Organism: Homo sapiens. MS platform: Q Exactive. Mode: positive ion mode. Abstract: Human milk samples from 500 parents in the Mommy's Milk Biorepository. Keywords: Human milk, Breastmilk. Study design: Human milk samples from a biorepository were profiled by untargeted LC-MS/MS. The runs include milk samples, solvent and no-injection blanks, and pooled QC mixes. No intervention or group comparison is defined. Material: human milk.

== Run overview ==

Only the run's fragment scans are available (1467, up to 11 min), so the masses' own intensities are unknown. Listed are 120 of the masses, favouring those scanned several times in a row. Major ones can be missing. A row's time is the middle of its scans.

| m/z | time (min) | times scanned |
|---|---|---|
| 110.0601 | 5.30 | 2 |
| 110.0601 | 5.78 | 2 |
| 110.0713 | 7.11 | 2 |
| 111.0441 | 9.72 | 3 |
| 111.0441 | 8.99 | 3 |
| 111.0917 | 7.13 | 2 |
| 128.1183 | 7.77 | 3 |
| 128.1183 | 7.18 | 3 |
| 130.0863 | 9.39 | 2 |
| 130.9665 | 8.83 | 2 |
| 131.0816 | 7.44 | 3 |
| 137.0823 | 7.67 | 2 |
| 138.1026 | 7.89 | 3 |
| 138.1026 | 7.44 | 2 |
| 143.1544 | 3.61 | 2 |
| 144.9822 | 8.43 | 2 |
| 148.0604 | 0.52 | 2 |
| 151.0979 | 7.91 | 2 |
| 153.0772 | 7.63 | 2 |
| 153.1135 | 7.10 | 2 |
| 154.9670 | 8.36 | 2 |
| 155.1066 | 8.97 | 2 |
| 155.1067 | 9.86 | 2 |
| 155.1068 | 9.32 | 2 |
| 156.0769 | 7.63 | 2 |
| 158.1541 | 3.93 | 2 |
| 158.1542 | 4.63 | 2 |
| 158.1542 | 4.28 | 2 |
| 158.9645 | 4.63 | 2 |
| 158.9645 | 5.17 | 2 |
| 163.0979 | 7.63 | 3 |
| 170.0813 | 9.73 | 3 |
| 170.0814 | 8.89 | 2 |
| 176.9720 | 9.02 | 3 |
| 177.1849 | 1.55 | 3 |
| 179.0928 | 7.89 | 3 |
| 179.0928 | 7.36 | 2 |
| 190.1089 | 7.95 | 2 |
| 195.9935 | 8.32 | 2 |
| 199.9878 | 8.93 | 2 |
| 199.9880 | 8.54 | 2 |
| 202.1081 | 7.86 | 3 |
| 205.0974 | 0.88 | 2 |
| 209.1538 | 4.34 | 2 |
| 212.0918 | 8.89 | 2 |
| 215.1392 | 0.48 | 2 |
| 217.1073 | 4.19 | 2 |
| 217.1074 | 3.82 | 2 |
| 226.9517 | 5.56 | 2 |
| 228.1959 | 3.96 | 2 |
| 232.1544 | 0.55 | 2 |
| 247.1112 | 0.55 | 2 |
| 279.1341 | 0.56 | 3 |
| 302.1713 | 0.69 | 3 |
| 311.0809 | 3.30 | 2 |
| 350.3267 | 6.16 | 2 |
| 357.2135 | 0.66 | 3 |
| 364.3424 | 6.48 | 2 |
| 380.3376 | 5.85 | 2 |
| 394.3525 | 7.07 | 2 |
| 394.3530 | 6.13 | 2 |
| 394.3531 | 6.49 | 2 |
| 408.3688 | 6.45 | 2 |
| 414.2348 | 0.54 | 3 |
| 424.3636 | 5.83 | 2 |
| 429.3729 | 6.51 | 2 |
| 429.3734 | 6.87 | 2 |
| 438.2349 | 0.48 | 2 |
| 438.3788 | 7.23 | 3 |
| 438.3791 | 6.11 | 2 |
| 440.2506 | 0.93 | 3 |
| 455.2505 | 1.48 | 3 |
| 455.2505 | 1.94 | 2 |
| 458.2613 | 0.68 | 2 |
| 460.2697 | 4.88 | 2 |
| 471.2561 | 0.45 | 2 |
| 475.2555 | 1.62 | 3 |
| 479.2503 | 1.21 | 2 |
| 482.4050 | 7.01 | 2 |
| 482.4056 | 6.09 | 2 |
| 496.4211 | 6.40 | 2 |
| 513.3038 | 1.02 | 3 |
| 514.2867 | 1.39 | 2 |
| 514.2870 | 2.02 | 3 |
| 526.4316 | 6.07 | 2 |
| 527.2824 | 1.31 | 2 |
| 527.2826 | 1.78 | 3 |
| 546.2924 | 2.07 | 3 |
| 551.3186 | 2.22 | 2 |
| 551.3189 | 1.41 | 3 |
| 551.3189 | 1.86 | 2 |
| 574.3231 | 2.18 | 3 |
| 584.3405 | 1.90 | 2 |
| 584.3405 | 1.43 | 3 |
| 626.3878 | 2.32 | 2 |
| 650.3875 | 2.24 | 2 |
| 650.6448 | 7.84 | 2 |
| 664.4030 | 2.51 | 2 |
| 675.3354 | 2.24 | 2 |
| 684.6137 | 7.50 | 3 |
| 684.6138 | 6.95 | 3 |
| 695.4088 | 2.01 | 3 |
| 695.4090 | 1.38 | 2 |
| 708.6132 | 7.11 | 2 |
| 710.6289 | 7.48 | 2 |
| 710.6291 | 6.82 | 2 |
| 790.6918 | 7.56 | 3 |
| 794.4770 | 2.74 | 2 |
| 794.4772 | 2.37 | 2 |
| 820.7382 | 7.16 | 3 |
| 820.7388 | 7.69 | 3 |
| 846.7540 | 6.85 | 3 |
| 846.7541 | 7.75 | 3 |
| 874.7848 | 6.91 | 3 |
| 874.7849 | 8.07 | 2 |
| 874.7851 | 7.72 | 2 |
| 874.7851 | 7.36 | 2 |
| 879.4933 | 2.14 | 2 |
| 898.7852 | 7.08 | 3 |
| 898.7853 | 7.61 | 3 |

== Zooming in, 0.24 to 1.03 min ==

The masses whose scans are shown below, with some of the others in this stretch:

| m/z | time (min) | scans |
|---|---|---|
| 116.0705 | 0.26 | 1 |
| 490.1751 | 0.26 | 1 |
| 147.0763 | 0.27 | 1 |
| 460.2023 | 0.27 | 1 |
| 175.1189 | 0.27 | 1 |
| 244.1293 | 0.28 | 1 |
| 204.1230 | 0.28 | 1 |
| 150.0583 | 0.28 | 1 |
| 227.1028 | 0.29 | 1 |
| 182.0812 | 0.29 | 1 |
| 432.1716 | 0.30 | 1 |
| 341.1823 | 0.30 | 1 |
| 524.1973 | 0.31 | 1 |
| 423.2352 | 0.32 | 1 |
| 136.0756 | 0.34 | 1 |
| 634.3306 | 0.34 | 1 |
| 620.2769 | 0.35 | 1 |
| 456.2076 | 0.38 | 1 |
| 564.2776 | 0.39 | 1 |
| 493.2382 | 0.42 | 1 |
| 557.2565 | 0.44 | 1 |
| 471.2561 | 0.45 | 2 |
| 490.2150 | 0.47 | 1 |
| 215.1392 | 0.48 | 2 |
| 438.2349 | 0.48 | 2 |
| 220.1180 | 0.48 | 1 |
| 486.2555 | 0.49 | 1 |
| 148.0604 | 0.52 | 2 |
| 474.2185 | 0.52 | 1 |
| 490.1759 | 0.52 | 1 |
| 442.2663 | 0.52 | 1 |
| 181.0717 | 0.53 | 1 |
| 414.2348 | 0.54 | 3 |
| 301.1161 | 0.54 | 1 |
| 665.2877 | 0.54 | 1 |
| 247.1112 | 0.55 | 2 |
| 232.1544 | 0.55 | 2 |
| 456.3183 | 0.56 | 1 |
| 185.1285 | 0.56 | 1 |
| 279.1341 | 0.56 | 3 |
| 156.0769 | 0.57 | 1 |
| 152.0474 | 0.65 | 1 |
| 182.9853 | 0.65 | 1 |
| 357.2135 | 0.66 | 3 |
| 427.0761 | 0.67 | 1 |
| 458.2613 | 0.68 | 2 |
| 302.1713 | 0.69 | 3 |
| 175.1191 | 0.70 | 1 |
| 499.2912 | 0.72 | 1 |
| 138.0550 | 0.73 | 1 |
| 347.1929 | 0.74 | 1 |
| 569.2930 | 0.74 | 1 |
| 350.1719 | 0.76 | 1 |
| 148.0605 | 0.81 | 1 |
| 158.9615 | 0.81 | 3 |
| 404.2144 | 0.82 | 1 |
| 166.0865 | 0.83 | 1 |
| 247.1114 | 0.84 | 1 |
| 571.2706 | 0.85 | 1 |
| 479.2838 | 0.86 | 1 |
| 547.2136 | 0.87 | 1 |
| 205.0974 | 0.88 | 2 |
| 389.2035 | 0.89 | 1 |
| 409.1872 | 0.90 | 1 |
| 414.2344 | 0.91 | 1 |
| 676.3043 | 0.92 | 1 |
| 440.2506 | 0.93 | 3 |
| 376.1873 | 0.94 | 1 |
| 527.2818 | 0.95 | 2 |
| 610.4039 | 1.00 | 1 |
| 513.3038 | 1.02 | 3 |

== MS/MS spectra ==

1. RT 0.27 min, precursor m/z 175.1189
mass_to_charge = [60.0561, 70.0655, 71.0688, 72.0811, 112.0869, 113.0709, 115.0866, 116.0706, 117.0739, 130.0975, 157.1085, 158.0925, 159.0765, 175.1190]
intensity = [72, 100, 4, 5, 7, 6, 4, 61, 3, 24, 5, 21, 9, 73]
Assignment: Losses: H3N (ammonia) to 158.0925. Arginine, C6H14N4O2, [M+H]+, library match (level 2). SMILES N=C(N)NCCCC(N)C(=O)O

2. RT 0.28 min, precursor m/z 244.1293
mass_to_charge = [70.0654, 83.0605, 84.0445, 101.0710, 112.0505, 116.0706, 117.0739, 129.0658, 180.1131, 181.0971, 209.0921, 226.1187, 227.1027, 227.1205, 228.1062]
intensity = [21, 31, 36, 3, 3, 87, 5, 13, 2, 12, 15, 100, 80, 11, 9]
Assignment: Assigned ions: 227.1027 C10H15N2O4+, 226.1187 C10H16N3O3+, 116.0706 C5H10NO2+. The ion is C10H18N3O4+. Confidence 1.00.

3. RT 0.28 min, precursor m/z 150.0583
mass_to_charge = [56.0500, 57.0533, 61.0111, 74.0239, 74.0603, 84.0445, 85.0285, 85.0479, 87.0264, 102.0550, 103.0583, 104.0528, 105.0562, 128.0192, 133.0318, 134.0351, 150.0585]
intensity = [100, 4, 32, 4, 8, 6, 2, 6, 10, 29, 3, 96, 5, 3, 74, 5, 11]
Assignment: C5H11NO2S, seen as [M+H]+. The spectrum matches Methionine, CSCCC(N)C(=O)O (MSI level 2).

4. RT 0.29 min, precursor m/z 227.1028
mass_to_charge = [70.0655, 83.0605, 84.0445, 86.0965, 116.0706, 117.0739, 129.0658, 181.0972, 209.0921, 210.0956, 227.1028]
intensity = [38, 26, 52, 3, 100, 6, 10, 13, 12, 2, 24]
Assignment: Fragment formulas: 209.0921 C10H13N2O3+, 181.0972 C9H13N2O2+, 116.0706 C5H10NO2+, 86.0965 C5H12N+, 84.0445 C4H6NO+, 70.0655 C4H8N+. [M+H]+ of PyroGlu-Pro (C10H14N2O4); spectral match. O=C1CCC(C(=O)N2CCCC2C(=O)O)N1 Stereochemistry is not determined.

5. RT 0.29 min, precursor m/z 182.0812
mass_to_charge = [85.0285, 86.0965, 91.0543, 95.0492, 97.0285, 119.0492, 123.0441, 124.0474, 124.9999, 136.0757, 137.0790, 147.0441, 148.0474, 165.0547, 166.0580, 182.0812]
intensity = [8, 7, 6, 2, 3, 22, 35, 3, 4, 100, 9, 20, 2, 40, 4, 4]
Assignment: The precursor loses H3N (ammonia) to 165.0547, CH2O2 (formic acid (or H2O + CO)) to 136.0757. Marker ions: 136.0757 tyrosine immonium, 91.0543 benzyl/tropylium. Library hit: Tyrosine; C9H11NO3; [M+H]+; NC(Cc1ccc(O)cc1)C(=O)O.

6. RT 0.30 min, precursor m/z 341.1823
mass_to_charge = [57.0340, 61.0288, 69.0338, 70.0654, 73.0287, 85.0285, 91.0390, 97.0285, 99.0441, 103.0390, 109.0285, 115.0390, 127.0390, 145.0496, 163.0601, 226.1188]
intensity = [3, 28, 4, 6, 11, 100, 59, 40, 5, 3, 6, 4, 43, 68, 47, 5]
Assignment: Formula candidates: C15H25N4O5+, score 0.68. Top candidate: [M+H]+ of C15H24N4O5. Under C15H25N4O5+: peaks explained: 145.0496 C6H9O4+, 91.0390 C3H7O3+, 85.0285 C4H5O2+. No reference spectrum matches.

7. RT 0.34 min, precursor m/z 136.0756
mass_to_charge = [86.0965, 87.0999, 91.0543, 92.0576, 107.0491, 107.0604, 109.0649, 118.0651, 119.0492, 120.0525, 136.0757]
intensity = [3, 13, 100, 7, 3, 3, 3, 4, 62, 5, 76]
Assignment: Fragments: 119.0492 C8H7O+, 91.0543 C7H7+. The ion is C8H10NO+. Possibly formed in the source. Confidence 1.00.

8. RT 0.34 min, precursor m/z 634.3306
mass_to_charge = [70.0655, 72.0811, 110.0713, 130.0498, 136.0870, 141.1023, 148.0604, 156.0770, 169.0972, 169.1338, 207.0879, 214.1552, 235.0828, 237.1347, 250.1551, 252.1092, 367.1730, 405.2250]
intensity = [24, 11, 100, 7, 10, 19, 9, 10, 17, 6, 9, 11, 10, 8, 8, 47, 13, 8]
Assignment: Assigned ions: 252.1092 C10H14N5O3+, 110.0713 C5H8N3+. Best ion formula, uncertain: C28H44N9O8+. Confidence 0.57.

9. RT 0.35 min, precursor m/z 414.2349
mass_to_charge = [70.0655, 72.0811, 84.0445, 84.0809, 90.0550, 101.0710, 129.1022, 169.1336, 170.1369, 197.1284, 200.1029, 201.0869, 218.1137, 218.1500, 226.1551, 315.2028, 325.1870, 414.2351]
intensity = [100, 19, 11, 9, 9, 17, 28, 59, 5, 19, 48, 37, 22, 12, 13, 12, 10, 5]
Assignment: Fragments: 169.1336 C9H17N2O+, 70.0655 C4H8N+. Ion C18H32N5O6+, likely [M+H]+ of C18H31N5O6; structure open. Confidence 0.91.
Candidates for C18H31N5O6 [M+H]+, with the chance of each: CC(NC(=O)C(CCC(N)=O)NC(=O)C(NC(=O)C1CCCN1)C(C)C)C(=O)O (in silico) (0.22); other (0.78)

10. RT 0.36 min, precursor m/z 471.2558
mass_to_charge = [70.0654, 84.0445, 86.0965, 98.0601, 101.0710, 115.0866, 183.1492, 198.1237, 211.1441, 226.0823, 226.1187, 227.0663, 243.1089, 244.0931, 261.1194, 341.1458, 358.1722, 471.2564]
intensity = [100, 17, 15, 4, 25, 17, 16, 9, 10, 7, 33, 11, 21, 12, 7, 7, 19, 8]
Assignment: Assigned ions: 243.1089 C9H15N4O4+, 226.1187 C10H16N3O3+, 101.0710 C4H9N2O+, 70.0654 C4H8N+. Ion C20H35N6O7+, likely [M+H]+ of C20H34N6O7; structure open. Confidence 0.99.

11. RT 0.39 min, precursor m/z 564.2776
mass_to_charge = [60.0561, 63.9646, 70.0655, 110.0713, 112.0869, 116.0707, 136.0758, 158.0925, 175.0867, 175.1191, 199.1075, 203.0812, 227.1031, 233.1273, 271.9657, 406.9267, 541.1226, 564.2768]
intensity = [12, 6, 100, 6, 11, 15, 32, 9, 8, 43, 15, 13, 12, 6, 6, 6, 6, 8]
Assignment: Assigned product ions: 175.1191 C6H15N4O2+, 136.0758 C8H10NO+, 70.0655 C4H8N+. Best ion formula, uncertain: C25H38N7O8+. Confidence 0.61.
Candidates for C25H37N7O8 [M+H]+, with the chance of each: NC(N)=NCCCC(NC(=O)C1CCCN1C(=O)C(CC(=O)O)NC(=O)C(N)COCc1ccccc1)C(=O)O (0.06); N=C(N)NCCCC(NC(=O)C(CCC(=O)O)NC(=O)C1CCCN1C(=O)C(N)Cc1ccc(O)cc1)C(=O)O (in silico) (0.04); N=C(N)NCCCC(NC(=O)C(Cc1ccc(O)cc1)NC(=O)C1CCCN1C(=O)C(N)CCC(=O)O)C(=O)O (in silico) (0.03); other (0.87)

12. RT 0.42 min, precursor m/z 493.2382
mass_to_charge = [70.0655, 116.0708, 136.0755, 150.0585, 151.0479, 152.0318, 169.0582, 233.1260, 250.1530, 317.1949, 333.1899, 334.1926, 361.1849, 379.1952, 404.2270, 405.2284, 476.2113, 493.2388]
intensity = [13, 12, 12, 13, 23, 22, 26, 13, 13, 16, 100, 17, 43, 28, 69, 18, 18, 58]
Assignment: Appears at about the same time as scan 10, and together they fit one molecule, C20H34N6O7, as [M+H]+ there and [M+Na]+ here. That would make the ion C20H34N6NaO7+.

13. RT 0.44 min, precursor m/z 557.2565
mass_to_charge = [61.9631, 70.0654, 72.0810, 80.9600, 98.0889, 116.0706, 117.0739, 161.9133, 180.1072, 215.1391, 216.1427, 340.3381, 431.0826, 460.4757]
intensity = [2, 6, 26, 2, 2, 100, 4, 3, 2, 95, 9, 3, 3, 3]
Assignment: By mass alone: 116.0706 C5H10NO2+, 72.0810 C4H10N+, 70.0654 C4H8N+. No formula scored well. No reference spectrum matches.

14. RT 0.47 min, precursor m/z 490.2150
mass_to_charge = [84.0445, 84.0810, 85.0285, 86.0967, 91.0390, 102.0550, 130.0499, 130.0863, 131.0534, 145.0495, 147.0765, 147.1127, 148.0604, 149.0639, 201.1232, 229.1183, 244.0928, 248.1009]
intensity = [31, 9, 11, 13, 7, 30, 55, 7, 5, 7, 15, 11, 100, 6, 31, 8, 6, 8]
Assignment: By mass alone: 148.0604 C5H10NO4+, 147.0765 C5H11N2O3+, 130.0499 C5H8NO3+, 102.0550 C4H8NO2+, 84.0445 C4H6NO+. Often a marker: 84.0445 (glutamate or glutamine fragment); isomers are possible. Formula candidates: C19H32N5O10+, score 0.26. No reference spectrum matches.

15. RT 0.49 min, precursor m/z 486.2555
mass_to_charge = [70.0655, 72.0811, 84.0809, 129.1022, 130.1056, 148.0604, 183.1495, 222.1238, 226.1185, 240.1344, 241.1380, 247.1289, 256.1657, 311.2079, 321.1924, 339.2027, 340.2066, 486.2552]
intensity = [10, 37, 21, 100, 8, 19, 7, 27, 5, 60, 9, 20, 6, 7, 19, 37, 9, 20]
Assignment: Assigned product ions: 339.2027 C16H27N4O4+, 240.1344 C11H18N3O3+, 129.1022 C6H13N2O+. Ion C21H36N5O8+, likely [M+H]+ of C21H35N5O8; structure open. Confidence 0.92.
Candidates for C21H35N5O8 [M+H]+, with the chance of each: CC(C)C(NC(=O)C(CCCCN)NC(=O)C1CCC(=O)N1)C(=O)NC(CCC(=O)O)C(=O)O (in silico) (0.17); other (0.83)

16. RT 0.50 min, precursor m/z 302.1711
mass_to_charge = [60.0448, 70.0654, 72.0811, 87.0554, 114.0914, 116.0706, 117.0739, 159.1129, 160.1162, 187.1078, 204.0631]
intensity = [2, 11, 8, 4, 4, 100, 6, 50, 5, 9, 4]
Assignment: Assigned product ions: 159.1129 C7H15N2O2+, 116.0706 C5H10NO2+. The ion is C13H24N3O5+. Confidence 1.00. Likely class: Carboxylic acids and derivatives. Possibly formed in the source.

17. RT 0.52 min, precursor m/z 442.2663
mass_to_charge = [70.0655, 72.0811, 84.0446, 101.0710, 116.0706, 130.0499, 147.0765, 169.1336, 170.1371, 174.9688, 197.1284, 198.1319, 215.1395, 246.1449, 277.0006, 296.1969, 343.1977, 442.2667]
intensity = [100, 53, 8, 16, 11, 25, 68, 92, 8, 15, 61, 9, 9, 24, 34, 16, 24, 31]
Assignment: Fragment formulas: 169.1336 C9H17N2O+, 147.0765 C5H11N2O3+, 70.0655 C4H8N+. Ion C20H36N5O6+, likely [M+H]+ of C20H35N5O6; structure open. Confidence 0.98.
Candidates for C20H35N5O6 [M+H]+, with the chance of each: CC(C)C(N)C(=O)N1CCCC1C(=O)NC(C(=O)NC(CCC(N)=O)C(=O)O)C(C)C (in silico) (0.18); other (0.82)

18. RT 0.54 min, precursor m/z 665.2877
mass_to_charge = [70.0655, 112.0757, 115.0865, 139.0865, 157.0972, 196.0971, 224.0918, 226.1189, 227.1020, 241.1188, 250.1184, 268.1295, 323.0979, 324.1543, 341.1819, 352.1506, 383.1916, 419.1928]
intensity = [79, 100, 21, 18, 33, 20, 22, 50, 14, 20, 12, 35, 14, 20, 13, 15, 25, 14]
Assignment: Mass differences fit C12H20O10 to 341.1819. By mass alone: 157.0972 C7H13N2O2+, 139.0865 C7H11N2O+, 115.0865 C5H11N2O+, 112.0757 C6H10NO+, 70.0655 C4H8N+. Often a marker: 70.0655 (proline immonium); isomers are possible. Formula candidates: C21H46N8O14P+, score 0.10. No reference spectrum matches.

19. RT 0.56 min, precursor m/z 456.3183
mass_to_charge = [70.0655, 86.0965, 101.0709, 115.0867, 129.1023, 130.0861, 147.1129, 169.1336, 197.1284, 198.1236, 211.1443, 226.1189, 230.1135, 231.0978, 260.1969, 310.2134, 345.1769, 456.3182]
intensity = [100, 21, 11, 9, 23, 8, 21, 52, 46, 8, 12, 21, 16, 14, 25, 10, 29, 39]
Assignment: Fragment formulas: 260.1969 C12H26N3O3+, 197.1284 C10H17N2O2+, 169.1336 C9H17N2O+, 70.0655 C4H8N+. Ion C22H42N5O5+, likely [M+H]+ of C22H41N5O5; structure open. Confidence 0.94.
Candidates for C22H41N5O5 [M+H]+, with the chance of each: CC(C)CC(NC(=O)C(NC(=O)C1CCCN1)C(C)C)C(=O)NC(CCCCN)C(=O)O (in silico) (0.06); CCC(C)C(NC(=O)C(NC(=O)C1CCCN1)C(C)C)C(=O)NC(CCCCN)C(=O)O (in silico) (0.04); other (0.90)

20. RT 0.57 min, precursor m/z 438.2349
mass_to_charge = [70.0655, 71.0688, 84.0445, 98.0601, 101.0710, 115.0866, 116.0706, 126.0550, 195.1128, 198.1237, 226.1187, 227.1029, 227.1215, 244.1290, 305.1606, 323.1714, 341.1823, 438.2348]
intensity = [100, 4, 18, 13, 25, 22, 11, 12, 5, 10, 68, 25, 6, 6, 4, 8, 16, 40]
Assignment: Peaks explained: 226.1187 C10H16N3O3+, 70.0655 C4H8N+. Ion C20H32N5O6+, likely [M+H]+ of C20H31N5O6; structure open. Confidence 1.00. Likely class: Polypeptides.
Candidates for C20H31N5O6 [M+H]+, with the chance of each: NC(=O)CCC(NC(=O)C1CCCN1C(=O)C1CCCN1)C(=O)N1CCCC1C(=O)O (in silico) (0.22); other (0.78)

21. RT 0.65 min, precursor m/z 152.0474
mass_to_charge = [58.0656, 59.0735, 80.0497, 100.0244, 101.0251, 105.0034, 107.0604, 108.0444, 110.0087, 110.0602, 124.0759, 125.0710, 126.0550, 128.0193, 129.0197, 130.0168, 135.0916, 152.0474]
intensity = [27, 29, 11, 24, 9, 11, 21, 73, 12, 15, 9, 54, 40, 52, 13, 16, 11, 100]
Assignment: Best ion formula, uncertain: C6H11KNO+. Another ion of the same compound would help confirm this. Some main peaks are unassigned, so the spectrum may be mixed.

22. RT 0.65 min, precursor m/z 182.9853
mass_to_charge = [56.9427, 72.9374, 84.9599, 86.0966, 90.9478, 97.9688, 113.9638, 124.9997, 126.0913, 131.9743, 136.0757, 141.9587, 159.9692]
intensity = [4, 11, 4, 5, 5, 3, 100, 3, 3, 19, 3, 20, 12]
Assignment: Likely inorganic or metal-containing ion. Confidence 0.80.

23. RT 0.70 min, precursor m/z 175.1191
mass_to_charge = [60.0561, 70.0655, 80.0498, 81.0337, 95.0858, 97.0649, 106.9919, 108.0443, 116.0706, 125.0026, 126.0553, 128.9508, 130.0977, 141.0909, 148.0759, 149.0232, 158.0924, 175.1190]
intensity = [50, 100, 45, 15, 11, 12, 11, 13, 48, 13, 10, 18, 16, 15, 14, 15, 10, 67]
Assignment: Mass differences fit NH3 to 158.0924, CH3NO to 130.0977. Assigned product ions: 130.0977 C5H12N3O+, 116.0706 C5H10NO2+, 80.0498 C5H6N+, 70.0655 C4H8N+. Tentatively Arginine, NC(N)=NCCCC(N)C(=O)O (C6H14N4O2, [M+H]+). Confidence 0.58.
Candidates for C6H14N4O2 [M+H]+, with the chance of each: Arginine, NC(N)=NCCCC(N)C(=O)O (0.58); other (0.42)

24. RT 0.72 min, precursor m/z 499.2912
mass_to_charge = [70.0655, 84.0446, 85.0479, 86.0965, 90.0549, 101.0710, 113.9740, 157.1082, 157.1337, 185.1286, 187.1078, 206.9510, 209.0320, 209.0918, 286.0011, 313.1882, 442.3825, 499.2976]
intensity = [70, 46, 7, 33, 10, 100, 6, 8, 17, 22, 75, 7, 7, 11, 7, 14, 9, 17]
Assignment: By mass alone: 157.1337 C8H17N2O+, 101.0710 C4H9N2O+, 86.0965 C5H12N+, 84.0446 C4H6NO+, 70.0655 C4H8N+. Often a marker: 86.0965 (leucine or isoleucine immonium), 84.0446 (glutamate or glutamine fragment), 70.0655 (proline immonium); isomers are possible. Formula candidates: C23H45N2NaO6P+, score 0.09. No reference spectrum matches.

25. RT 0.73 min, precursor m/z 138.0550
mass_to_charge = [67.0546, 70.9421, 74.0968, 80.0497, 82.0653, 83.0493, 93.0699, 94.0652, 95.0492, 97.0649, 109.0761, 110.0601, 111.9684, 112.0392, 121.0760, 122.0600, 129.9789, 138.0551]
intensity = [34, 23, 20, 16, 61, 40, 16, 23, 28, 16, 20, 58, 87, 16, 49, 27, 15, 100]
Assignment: Mass differences fit CO to 110.0601, HNCO to 95.0492, CO2 to 94.0652. Peaks explained: 110.0601 C6H8NO+, 83.0493 C5H7O+, 82.0653 C5H8N+, 67.0546 C5H7+. The ion is C7H8NO2+. Confidence 0.99.

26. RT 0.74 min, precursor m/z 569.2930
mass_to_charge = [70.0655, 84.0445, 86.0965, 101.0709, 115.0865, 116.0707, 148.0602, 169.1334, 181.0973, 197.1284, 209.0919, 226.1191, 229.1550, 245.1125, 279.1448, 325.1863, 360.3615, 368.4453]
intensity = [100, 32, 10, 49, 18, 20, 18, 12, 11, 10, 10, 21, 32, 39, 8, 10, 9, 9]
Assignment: By mass alone: 148.0602 C5H10NO4+, 116.0707 C5H10NO2+, 101.0709 C4H9N2O+, 84.0445 C4H6NO+, 70.0655 C4H8N+. Often a marker: 84.0445 (glutamate or glutamine fragment), 70.0655 (proline immonium); isomers are possible. No formula scored well. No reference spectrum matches.

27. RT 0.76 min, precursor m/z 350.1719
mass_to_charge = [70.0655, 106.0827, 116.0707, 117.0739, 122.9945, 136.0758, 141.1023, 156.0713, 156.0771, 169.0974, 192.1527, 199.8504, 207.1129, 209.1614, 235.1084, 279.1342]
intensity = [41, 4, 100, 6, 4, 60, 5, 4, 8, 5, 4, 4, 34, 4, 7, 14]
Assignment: Assigned product ions: 136.0758 C8H10NO+, 116.0707 C5H10NO2+. [M+H]+ of C17H23N3O5; probably Ala-Tyr-Pro, CC(N)C(=O)NC(Cc1ccc(O)cc1)C(=O)N1CCCC1C(=O)O or a near isomer. Confidence 0.71.

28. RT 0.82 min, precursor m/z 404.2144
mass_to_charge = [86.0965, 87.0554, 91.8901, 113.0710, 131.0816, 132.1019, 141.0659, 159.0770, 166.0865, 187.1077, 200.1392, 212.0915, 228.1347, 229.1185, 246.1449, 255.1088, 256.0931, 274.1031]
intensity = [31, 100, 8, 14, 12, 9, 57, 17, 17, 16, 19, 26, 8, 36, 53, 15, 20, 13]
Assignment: Fragments: 141.0659 C6H9N2O2+, 87.0554 C3H7N2O+. Ion C16H30N5O7+, likely [M+H]+ of C16H29N5O7; structure open. Confidence 0.84.

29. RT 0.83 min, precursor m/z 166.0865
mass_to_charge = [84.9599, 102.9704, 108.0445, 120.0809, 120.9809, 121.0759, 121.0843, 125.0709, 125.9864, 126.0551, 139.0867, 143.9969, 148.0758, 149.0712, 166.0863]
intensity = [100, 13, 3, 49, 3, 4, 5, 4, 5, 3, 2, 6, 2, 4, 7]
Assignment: Mass differences fit CH2O2 to 120.0809. The ion is C9H12NO2+. Some main peaks are unassigned, so the spectrum may be mixed.

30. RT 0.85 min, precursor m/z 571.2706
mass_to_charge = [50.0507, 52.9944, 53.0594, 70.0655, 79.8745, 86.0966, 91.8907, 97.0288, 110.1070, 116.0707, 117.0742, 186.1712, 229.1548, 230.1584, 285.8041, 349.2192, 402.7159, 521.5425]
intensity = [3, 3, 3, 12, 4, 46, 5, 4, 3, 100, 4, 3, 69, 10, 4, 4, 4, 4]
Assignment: By mass alone: 116.0707 C5H10NO2+, 86.0966 C5H12N+, 70.0655 C4H8N+. Often a marker: 86.0966 (leucine or isoleucine immonium); isomers are possible. No formula scored well. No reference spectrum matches.

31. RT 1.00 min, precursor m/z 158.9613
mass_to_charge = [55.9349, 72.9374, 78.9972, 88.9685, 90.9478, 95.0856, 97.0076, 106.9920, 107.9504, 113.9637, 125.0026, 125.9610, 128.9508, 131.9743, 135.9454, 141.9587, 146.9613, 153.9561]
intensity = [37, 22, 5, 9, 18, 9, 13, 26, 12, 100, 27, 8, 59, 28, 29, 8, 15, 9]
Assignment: Likely salt cluster ion. Confidence 0.80.

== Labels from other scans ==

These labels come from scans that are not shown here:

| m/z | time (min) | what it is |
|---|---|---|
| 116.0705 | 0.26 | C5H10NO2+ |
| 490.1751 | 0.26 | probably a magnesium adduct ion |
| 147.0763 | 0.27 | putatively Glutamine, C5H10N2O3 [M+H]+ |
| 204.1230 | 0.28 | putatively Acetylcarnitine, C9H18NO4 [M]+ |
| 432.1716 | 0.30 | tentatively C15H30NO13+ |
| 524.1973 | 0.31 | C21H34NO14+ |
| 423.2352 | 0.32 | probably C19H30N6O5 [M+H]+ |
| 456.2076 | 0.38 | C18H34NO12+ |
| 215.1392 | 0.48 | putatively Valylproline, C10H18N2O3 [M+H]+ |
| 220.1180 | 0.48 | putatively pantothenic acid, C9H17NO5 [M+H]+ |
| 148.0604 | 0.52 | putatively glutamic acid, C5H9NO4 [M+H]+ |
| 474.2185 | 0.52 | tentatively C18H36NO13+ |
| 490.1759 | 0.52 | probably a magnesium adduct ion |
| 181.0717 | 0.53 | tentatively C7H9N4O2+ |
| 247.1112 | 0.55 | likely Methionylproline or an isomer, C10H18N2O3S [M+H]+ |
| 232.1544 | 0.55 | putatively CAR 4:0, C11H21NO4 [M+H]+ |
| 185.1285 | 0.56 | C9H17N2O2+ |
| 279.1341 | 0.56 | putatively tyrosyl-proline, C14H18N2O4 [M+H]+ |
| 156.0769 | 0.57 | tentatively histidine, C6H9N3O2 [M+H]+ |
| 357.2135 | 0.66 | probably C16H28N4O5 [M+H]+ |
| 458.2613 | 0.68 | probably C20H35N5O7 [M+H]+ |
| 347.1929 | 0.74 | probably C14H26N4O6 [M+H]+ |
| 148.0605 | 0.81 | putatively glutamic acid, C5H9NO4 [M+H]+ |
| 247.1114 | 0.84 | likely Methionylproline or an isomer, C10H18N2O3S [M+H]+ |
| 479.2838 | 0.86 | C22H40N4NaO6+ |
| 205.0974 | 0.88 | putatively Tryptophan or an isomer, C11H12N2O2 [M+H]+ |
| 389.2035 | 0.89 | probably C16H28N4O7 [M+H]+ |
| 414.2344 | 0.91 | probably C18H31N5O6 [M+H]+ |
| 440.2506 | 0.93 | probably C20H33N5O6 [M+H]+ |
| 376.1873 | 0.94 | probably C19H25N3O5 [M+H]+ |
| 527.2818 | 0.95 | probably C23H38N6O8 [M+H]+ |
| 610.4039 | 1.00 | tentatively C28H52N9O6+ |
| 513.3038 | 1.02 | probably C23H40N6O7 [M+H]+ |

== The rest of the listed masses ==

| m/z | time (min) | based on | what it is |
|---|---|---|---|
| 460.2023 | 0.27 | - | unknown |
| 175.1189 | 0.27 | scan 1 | putatively Arginine, C6H14N4O2 [M+H]+ |
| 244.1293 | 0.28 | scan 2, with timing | probably [M+NH4]+ of the molecule that gives 227.1028 (putatively PyroGlu-Pro) |
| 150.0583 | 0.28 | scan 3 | putatively Methionine, C5H11NO2S [M+H]+ |
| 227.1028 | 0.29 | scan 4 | putatively PyroGlu-Pro, C10H14N2O4 [M+H]+ |
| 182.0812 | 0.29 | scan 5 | putatively Tyrosine, C9H11NO3 [M+H]+ |
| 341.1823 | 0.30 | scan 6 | unknown |
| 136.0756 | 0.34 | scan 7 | C8H10NO+ |
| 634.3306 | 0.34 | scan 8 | tentatively C28H44N9O8+ |
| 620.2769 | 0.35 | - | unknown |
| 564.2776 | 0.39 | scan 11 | tentatively C25H38N7O8+ |
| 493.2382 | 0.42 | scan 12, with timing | probably [M+Na]+ of the molecule that gives 471.2561 (C20H34N6O7) |
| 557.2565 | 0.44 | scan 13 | unknown |
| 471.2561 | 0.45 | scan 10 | probably C20H34N6O7 [M+H]+ |
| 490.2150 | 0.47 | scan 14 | unknown |
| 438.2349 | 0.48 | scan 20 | probably C20H31N5O6 [M+H]+ |
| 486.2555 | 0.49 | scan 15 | probably C21H35N5O8 [M+H]+ |
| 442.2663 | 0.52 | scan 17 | probably C20H35N5O6 [M+H]+ |
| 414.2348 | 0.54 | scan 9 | probably C18H31N5O6 [M+H]+ |
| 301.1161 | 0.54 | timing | probably [M+Na]+ of the molecule that gives 279.1341 (putatively tyrosyl-proline) |
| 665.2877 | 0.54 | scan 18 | unknown |
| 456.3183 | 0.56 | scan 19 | probably C22H41N5O5 [M+H]+ |
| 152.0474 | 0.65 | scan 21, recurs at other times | tentatively C6H11KNO+ (the spectrum may be mixed) (perhaps background, or a peak's tail) |
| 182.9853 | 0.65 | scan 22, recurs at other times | probably an inorganic or metal-containing ion (perhaps background, or a peak's tail) |
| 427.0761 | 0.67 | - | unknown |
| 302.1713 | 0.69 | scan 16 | C13H24N3O5+ |
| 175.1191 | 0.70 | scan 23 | tentatively Arginine, C6H14N4O2 [M+H]+ |
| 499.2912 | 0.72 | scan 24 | unknown |
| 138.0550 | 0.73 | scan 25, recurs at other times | C7H8NO2+ (perhaps background, or a peak's tail) |
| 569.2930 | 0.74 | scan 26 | unknown |
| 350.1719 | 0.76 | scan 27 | likely Ala-Tyr-Pro or an isomer, C17H23N3O5 [M+H]+ |
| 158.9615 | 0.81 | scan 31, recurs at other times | probably a salt cluster ion (perhaps background, or a peak's tail) |
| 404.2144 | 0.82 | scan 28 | probably C16H29N5O7 [M+H]+ |
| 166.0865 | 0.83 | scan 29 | probably C9H12NO2+ (the spectrum may be mixed) |
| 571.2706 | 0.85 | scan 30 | unknown |
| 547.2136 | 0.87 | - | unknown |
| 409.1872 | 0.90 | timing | probably [2M+H]+ of the molecule that gives 205.0974 (putatively Tryptophan or an isomer) |
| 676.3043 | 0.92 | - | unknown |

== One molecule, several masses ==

- At 0.29 min, 2 masses probably come from one molecule, putatively PyroGlu-Pro (C10H14N2O4): 227.1028 [M+H]+ and 244.1293 [M+NH4]+.
- At 0.45 min, 2 masses probably come from one molecule, C20H34N6O7: 471.2561 [M+H]+ and 493.2382 [M+Na]+.
- At 0.56 min, 2 masses probably come from one molecule, putatively tyrosyl-proline (C14H18N2O4): 279.1341 [M+H]+ and 301.1161 [M+Na]+.
- At 0.88 min, 2 masses probably come from one molecule, putatively Tryptophan or an isomer (C11H12N2O2): 205.0974 [M+H]+ and 409.1872 [2M+H]+.